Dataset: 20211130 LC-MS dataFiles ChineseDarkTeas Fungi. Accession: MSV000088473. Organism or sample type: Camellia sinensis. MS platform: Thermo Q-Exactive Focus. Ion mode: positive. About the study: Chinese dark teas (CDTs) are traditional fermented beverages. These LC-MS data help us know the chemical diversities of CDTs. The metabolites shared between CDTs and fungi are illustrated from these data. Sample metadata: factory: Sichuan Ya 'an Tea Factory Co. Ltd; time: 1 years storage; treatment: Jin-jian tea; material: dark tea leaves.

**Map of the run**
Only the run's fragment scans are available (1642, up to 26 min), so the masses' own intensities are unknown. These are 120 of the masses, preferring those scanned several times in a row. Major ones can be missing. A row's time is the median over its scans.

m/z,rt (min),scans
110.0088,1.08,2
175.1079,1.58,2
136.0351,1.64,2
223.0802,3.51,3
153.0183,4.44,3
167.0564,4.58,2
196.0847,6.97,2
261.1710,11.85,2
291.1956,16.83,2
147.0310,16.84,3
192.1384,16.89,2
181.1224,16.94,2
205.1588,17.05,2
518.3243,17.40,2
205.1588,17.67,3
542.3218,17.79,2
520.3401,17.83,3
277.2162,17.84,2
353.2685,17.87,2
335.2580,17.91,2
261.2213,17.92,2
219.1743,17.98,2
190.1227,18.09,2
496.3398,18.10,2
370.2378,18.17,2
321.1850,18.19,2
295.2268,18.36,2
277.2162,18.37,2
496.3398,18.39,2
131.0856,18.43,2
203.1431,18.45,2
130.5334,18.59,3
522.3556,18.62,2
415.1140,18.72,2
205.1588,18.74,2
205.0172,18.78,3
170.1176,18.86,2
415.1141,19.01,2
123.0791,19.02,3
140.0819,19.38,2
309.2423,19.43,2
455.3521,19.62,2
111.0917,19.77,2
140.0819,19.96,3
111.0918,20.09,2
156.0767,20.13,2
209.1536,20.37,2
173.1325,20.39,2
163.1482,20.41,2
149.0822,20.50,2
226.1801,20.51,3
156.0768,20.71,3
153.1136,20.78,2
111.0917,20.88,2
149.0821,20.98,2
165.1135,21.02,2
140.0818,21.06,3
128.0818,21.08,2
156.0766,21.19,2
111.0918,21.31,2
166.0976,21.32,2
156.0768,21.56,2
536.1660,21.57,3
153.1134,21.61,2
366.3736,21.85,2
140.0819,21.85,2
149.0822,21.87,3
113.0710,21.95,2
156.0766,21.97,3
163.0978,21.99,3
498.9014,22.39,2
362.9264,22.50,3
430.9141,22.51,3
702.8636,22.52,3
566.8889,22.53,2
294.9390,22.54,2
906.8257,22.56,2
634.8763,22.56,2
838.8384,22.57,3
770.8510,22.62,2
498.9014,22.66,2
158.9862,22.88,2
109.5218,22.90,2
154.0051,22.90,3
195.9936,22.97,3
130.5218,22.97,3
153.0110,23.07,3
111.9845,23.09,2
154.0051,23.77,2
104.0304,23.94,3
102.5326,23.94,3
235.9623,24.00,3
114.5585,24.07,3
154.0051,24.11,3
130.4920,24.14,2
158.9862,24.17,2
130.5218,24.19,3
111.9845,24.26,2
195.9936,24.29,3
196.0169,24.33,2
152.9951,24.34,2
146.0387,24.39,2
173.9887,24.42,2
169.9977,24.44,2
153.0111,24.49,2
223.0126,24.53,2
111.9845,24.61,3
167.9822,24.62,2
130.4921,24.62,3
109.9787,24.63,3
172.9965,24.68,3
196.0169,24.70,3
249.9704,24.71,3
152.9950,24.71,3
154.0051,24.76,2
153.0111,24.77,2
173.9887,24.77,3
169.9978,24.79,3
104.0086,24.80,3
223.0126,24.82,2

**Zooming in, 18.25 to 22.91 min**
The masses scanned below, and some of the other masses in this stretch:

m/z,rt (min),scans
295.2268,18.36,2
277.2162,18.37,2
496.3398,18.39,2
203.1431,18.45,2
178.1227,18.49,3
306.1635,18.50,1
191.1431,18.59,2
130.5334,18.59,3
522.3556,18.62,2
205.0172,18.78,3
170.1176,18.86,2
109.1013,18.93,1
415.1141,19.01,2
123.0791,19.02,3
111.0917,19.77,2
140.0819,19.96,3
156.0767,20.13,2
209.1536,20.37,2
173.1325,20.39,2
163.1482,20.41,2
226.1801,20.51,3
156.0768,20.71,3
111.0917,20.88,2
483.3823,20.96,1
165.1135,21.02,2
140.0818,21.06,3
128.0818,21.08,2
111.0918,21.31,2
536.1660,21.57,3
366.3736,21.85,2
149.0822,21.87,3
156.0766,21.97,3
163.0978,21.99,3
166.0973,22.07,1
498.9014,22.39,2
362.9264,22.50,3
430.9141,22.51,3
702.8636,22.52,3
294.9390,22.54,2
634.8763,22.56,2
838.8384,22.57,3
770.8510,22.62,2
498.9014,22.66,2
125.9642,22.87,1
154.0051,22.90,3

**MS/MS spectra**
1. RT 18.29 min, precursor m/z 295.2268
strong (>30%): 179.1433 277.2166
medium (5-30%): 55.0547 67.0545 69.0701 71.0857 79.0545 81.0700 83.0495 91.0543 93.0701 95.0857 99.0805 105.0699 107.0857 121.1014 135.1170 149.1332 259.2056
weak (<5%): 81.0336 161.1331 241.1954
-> Likely formula C18H30O3 ([M+H]+, ion C18H31O3+). (p = 0.93).
Peaks:
  m/z 55.0547 C4H7+
  m/z 67.0545 C5H7+
  m/z 69.0701 C5H9+
  m/z 71.0857 C5H11+
  m/z 79.0545 C6H7+
  m/z 81.0336 C5H5O+
  m/z 81.0700 C6H9+
  m/z 83.0495 C5H7O+
  m/z 91.0543 C7H7+
  m/z 93.0701 C7H9+
  m/z 95.0857 C7H11+
  m/z 99.0805 C6H11O+
  m/z 105.0699 C8H9+
  m/z 107.0857 C8H11+
  m/z 121.1014 C9H13+
  m/z 135.1170 C10H15+
  m/z 149.1332 C11H17+
  m/z 161.1331 C12H17+
  m/z 179.1433 C12H19O+
  m/z 241.1954 C18H25+ loss of 3 H2O
  m/z 259.2056 C18H27O+ loss of 2 H2O
  m/z 277.2166 C18H29O2+ loss of H2O

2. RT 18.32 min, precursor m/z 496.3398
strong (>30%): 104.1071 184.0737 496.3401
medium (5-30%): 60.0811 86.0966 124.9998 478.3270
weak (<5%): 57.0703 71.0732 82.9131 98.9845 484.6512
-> Level 3: LPC 16:0 | C24H50NO7P | [M+H]+.
Peaks:
  m/z 57.0703 C4H9+
  m/z 60.0811 C3H10N+
  m/z 86.0966 C5H12N+
  m/z 98.9845 H4O4P+
  m/z 104.1071 C5H14NO+
  m/z 124.9998 C2H6O4P+
  m/z 184.0737 C5H15NO4P+
  m/z 496.3401 precursor

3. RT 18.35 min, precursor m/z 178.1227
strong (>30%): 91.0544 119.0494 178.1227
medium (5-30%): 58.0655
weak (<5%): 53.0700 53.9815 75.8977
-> Ion formula C11H16NO+; adduct and structure open. (p = 1.00).
Peaks:
  m/z 58.0655 C3H8N+
  m/z 91.0544 C7H7+ loss of C4H9NO
  m/z 119.0494 C8H7O+ loss of C3H9N
  m/z 178.1227 precursor
Chance of each structure for C11H16NO [M]+:
  (3-formylphenyl)methyl-trimethylazanium, C[N+](C)(C)Cc1cccc(C=O)c1 (0.34)
  (2-formylphenyl)methyl-trimethylazanium, C[N+](C)(C)Cc1ccccc1C=O (0.27)
  trimethyl(phenacyl)azanium, C[N+](C)(C)CC(=O)c1ccccc1 (0.16)
  (4-formylphenyl)methyl-trimethylazanium, C[N+](C)(C)Cc1ccc(C=O)cc1 (0.04)
  none of these (0.19)

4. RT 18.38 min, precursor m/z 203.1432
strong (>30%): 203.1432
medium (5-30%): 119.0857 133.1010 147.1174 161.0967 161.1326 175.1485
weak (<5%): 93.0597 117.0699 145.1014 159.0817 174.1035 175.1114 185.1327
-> Ion formula C14H19O+; adduct and structure open. (p = 1.00).
Peaks:
  m/z 117.0699 C9H9+ loss of C5H10O
  m/z 119.0857 C9H11+ loss of C5H8O
  m/z 133.1010 C10H13+ loss of C4H6O
  m/z 145.1014 C11H13+ loss of C3H6O
  m/z 147.1174 C11H15+ loss of C3H4O
  m/z 161.0967 C11H13O+ loss of C3H6
  m/z 161.1326 C12H17+ loss of C2H2O
  m/z 175.1114 C12H15O+ loss of C2H4
  m/z 175.1485 C13H19+ loss of CO
  m/z 185.1327 C14H17+ loss of H2O
  m/z 203.1432 precursor

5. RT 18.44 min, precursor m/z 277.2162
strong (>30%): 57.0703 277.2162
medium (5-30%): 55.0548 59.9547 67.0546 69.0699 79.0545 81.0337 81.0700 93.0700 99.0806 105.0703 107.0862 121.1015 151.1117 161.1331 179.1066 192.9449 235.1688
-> Appears at about the same time as scan 1, and together they fit one molecule, C18H30O3, as [M+H]+ there and [M+H-H2O]+ here. That would make the ion C18H29O2+.
Peaks:
  m/z 55.0548 C4H7+
  m/z 57.0703 C4H9+
  m/z 67.0546 C5H7+
  m/z 69.0699 C5H9+
  m/z 79.0545 C6H7+
  m/z 81.0337 C5H5O+
  m/z 81.0700 C6H9+
  m/z 93.0700 C7H9+
  m/z 99.0806 C6H11O+
  m/z 105.0703 C8H9+
  m/z 107.0862 C8H11+
  m/z 121.1015 C9H13+
  m/z 151.1117 C10H15O+
  m/z 161.1331 C12H17+
  m/z 179.1066 C11H15O2+ loss of C7H14
  m/z 235.1688 C15H23O2+ loss of C3H6
  m/z 277.2162 precursor

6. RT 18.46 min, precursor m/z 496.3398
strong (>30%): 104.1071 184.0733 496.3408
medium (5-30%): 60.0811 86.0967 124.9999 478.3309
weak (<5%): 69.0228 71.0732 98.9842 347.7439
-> Fragments are those of a lysophosphatidylcholine. Mass fits LPC 16:0, C24H50NO7P, as [M+H]+.
Peaks:
  m/z 60.0811 C3H10N+
  m/z 86.0967 C5H12N+
  m/z 98.9842 H4O4P+
  m/z 104.1071 C5H14NO+
  m/z 124.9999 C2H6O4P+
  m/z 184.0733 C5H15NO4P+
  m/z 478.3309 C24H49NO6P+ loss of H2O
  m/z 496.3408 precursor

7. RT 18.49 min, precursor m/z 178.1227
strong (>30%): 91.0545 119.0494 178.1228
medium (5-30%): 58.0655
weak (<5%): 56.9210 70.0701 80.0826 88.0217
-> Ion formula C11H16NO+; adduct and structure open. (p = 1.00).
Peaks:
  m/z 58.0655 C3H8N+
  m/z 91.0545 C7H7+ loss of C4H9NO
  m/z 119.0494 C8H7O+ loss of C3H9N
  m/z 178.1228 precursor
Chance of each structure for C11H16NO [M]+:
  (3-formylphenyl)methyl-trimethylazanium, C[N+](C)(C)Cc1cccc(C=O)c1 (0.34)
  (2-formylphenyl)methyl-trimethylazanium, C[N+](C)(C)Cc1ccccc1C=O (0.27)
  trimethyl(phenacyl)azanium, C[N+](C)(C)CC(=O)c1ccccc1 (0.16)
  (4-formylphenyl)methyl-trimethylazanium, C[N+](C)(C)Cc1ccc(C=O)cc1 (0.04)
  none of these (0.19)

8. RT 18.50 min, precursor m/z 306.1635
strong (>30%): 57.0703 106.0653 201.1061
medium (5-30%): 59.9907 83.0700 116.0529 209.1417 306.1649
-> Likely buprofezin, CC(C)N1C(=O)N(c2ccccc2)CSC1=NC(C)(C)C (C16H23N3OS, [M+H]+). (p = 0.83). Class: Azolidines.
Peaks:
  m/z 57.0703 C4H9+ from *C(C)(C)C
  m/z 59.9907 CH2NS+
  m/z 106.0653 C7H8N+
  m/z 116.0529 C5H10NS+
  m/z 201.1061 C9H17N2OS+
  m/z 306.1649 precursor
Chance of each structure for C16H23N3OS [M+H]+:
  buprofezin, CC(C)N1C(=O)N(c2ccccc2)CSC1=NC(C)(C)C (0.83)
  none of these (0.17)

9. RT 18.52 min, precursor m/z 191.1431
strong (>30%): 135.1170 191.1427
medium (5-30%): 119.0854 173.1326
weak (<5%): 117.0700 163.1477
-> Ion formula C13H19O+; adduct and structure open. (p = 1.00).
Peaks:
  m/z 117.0700 C9H9+ loss of C4H10O
  m/z 119.0854 C9H11+ loss of C4H8O
  m/z 135.1170 C10H15+ loss of C3H4O
  m/z 163.1477 C12H19+ loss of CO
  m/z 173.1326 C13H17+ loss of H2O
  m/z 191.1427 precursor

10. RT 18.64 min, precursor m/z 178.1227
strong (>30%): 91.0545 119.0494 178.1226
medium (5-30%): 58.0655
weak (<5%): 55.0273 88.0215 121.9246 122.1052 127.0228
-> Ion formula C11H16NO+; adduct and structure open. (p = 1.00).
Peaks:
  m/z 58.0655 C3H8N+
  m/z 91.0545 C7H7+ loss of C4H9NO
  m/z 119.0494 C8H7O+ loss of C3H9N
  m/z 178.1226 precursor
Chance of each structure for C11H16NO [M]+:
  (3-formylphenyl)methyl-trimethylazanium, C[N+](C)(C)Cc1cccc(C=O)c1 (0.34)
  (2-formylphenyl)methyl-trimethylazanium, C[N+](C)(C)Cc1ccccc1C=O (0.27)
  trimethyl(phenacyl)azanium, C[N+](C)(C)CC(=O)c1ccccc1 (0.16)
  (4-formylphenyl)methyl-trimethylazanium, C[N+](C)(C)Cc1ccc(C=O)cc1 (0.04)
  none of these (0.19)

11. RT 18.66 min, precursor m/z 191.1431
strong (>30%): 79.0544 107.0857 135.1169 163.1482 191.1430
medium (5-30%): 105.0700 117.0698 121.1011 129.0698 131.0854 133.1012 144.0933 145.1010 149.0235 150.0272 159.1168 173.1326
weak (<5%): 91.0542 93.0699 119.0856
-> Ion formula C13H19O+; adduct and structure open. (p = 1.00).
Peaks:
  m/z 79.0544 C6H7+
  m/z 91.0542 C7H7+
  m/z 93.0699 C7H9+ loss of C6H10O
  m/z 105.0700 C8H9+ loss of C5H10O
  m/z 107.0857 C8H11+ loss of C5H8O
  m/z 117.0698 C9H9+ loss of C4H10O
  m/z 119.0856 C9H11+ loss of C4H8O
  m/z 121.1011 C9H13+ loss of C4H6O
  m/z 129.0698 C10H9+
  m/z 131.0854 C10H11+ loss of C3H8O
  m/z 133.1012 C10H13+ loss of C3H6O
  m/z 135.1169 C10H15+ loss of C3H4O
  m/z 144.0933 C11H12+•
  m/z 145.1010 C11H13+ loss of C2H6O
  m/z 159.1168 C12H15+ loss of CH4O
  m/z 163.1482 C12H19+ loss of CO
  m/z 173.1326 C13H17+ loss of H2O
  m/z 191.1430 precursor

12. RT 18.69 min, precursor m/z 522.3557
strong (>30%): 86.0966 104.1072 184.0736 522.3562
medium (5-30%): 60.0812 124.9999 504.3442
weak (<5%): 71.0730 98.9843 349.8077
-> Fragments are those of a lysophosphatidylcholine. Mass fits LPC 18:1, C26H52NO7P, as [M+H]+.
Peaks:
  m/z 60.0812 C3H10N+
  m/z 86.0966 C5H12N+
  m/z 98.9843 H4O4P+
  m/z 104.1072 C5H14NO+
  m/z 124.9999 C2H6O4P+
  m/z 184.0736 C5H15NO4P+
  m/z 504.3442 C26H51NO6P+ loss of H2O
  m/z 522.3562 precursor

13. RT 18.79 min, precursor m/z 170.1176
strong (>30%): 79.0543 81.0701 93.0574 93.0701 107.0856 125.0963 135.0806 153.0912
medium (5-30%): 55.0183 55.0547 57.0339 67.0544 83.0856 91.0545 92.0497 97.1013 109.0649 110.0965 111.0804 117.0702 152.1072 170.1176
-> Ion formula C9H16NO2+; adduct and structure open. (p = 0.96).
Peaks:
  m/z 55.0183 C3H3O+
  m/z 55.0547 C4H7+
  m/z 57.0339 C3H5O+
  m/z 67.0544 C5H7+
  m/z 79.0543 C6H7+ loss of C3H9NO2
  m/z 81.0701 C6H9+ loss of C3H7NO2
  m/z 83.0856 C6H11+ loss of C3H5NO2
  m/z 91.0545 C7H7+
  m/z 92.0497 C6H6N+
  m/z 93.0574 C6H7N+•
  m/z 93.0701 C7H9+ loss of C2H7NO2
  m/z 97.1013 C7H13+ loss of C2H3NO2
  m/z 107.0856 C8H11+ loss of CH5NO2
  m/z 109.0649 C7H9O+ loss of C2H7NO
  m/z 110.0965 C7H12N+ loss of C2H4O2
  m/z 111.0804 C7H11O+ loss of C2H5NO
  m/z 117.0702 C9H9+ loss of 2 H2O + NH3
  m/z 125.0963 C8H13O+ loss of CH3NO
  m/z 135.0806 C9H11O+ loss of H2O + NH3
  m/z 152.1072 C9H14NO+ loss of H2O
  m/z 153.0912 C9H13O2+ loss of NH3
  m/z 170.1176 precursor

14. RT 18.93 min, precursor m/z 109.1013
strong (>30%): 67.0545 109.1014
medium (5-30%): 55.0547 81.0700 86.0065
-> Best ion formula, uncertain: C8H13+. (p = 0.63).
Peaks:
  m/z 55.0547 C4H7+ loss of C4H6
  m/z 67.0545 C5H7+ loss of C3H6
  m/z 81.0700 C6H9+ loss of C2H4
  m/z 109.1014 precursor

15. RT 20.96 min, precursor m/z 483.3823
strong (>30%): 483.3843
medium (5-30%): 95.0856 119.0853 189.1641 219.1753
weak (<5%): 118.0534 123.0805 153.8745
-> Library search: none. Ranked ion formulas (unconfirmed): C32H51O3+, score 0.33. By mass alone: 123.0805 C8H11O+, 119.0853 C9H11+, 95.0856 C7H11+.

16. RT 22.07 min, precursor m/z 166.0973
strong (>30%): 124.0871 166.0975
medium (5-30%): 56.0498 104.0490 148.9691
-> Likely formula C8H11N3O ([M+H]+, ion C8H12N3O+). This scan alone may not settle the call. (p = 0.85).
Peaks:
  m/z 56.0498 C3H6N+
  m/z 104.0490 C7H6N+ loss of CH6N2O
  m/z 124.0871 C6H10N3+ loss of C2H2O
  m/z 166.0975 precursor

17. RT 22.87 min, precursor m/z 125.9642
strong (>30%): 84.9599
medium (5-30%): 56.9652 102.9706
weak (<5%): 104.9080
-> Likely inorganic or metal-containing ion. (p = 0.80)

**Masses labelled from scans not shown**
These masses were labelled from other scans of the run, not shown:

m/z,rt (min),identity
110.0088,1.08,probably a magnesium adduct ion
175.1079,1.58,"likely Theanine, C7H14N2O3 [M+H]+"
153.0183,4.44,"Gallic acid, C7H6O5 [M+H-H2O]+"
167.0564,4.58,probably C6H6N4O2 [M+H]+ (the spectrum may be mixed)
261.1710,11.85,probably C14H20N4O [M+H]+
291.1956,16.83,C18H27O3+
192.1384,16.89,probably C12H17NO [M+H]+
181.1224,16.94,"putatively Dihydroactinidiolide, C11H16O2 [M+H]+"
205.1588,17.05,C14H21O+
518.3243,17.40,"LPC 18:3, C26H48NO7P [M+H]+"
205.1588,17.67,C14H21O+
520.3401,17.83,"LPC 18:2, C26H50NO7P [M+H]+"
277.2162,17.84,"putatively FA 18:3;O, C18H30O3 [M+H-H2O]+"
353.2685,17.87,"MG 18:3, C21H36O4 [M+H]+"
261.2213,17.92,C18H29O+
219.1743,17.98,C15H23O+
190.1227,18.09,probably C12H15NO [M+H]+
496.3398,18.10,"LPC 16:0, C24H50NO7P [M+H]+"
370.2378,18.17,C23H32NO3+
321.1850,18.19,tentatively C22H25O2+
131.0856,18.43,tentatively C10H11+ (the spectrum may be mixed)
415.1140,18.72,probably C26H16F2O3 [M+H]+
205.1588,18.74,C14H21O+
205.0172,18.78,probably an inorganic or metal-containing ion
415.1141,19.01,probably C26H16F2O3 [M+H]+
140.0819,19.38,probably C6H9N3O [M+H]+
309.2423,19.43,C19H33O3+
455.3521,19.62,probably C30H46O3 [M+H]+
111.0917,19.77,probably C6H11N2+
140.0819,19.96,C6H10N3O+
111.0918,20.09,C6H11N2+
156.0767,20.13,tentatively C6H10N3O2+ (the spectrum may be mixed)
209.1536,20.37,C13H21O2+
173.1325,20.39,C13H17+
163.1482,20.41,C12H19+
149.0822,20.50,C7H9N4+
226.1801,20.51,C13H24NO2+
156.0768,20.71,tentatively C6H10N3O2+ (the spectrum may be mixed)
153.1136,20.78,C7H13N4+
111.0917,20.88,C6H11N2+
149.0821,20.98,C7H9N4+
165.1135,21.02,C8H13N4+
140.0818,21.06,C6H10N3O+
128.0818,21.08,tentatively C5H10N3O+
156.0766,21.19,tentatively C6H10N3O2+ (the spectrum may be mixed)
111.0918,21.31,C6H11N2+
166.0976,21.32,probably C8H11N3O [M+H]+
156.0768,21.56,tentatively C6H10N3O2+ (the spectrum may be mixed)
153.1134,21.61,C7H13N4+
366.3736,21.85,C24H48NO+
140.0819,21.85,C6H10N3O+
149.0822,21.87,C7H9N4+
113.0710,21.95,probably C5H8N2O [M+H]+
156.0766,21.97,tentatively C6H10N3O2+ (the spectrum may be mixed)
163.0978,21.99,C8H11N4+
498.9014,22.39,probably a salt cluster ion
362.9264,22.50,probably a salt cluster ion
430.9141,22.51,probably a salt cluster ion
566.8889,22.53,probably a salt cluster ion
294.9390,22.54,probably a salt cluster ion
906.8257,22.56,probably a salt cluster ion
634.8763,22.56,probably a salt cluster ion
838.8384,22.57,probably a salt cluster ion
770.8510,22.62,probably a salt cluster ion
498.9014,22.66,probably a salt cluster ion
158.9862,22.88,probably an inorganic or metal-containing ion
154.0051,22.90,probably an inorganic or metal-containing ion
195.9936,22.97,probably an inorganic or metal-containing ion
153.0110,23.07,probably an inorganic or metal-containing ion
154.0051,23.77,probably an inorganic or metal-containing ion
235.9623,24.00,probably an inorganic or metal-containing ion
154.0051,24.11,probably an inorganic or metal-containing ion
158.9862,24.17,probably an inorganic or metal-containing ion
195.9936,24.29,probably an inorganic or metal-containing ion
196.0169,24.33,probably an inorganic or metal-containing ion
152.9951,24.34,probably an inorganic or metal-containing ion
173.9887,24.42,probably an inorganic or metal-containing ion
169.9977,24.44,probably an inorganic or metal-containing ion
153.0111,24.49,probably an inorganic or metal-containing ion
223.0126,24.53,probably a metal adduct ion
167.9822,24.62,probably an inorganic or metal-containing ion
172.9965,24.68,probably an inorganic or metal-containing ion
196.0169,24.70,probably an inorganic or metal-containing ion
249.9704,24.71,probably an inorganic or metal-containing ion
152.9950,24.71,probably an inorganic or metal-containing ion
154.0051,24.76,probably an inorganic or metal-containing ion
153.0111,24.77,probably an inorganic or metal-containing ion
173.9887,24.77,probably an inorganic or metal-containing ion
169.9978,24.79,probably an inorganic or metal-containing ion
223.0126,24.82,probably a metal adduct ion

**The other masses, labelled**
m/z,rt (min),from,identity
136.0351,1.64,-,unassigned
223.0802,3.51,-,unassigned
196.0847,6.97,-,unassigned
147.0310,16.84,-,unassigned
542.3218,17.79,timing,probably [M+Na]+ of the molecule that gives 520.3401 (LPC 18:2)
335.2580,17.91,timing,probably [M+H-H2O]+ of the molecule that gives 353.2685 (MG 18:3)
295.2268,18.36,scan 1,probably C18H30O3 [M+H]+
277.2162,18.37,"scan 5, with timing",probably [M+H-H2O]+ of the molecule that gives 295.2268 (C18H30O3)
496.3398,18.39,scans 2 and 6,"LPC 16:0, C24H50NO7P [M+H]+"
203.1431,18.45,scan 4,C14H19O+
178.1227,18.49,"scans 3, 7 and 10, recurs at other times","C11H16NO+ (perhaps background, or a peak's tail)"
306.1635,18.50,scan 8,"likely buprofezin, C16H23N3OS [M+H]+"
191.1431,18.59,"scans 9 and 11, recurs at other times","C13H19O+ (perhaps background, or a peak's tail)"
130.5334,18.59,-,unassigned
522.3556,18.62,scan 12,"LPC 18:1, C26H52NO7P [M+H]+"
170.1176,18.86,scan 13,C9H16NO2+
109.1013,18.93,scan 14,tentatively C8H13+
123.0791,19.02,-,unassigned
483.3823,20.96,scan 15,unassigned
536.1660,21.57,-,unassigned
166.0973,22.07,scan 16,probably C8H11N3O [M+H]+
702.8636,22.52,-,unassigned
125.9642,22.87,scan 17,probably an inorganic or metal-containing ion
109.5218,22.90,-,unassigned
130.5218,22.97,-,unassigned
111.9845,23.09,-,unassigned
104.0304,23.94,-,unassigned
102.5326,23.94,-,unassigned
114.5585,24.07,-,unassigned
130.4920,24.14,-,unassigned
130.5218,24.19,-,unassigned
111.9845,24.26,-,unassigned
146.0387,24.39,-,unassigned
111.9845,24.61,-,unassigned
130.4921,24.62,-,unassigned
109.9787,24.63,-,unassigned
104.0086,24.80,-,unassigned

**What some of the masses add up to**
- At 17.83 min, 2 masses probably come from one molecule, LPC 18:2 (C26H50NO7P): 520.3401 [M+H]+ and 542.3218 [M+Na]+.
- At 17.87 min, 2 masses probably come from one molecule, MG 18:3 (C21H36O4): 353.2685 [M+H]+ and 335.2580 [M+H-H2O]+.
- At 18.36 min, 2 masses probably come from one molecule, C18H30O3: 295.2268 [M+H]+ and 277.2162 [M+H-H2O]+.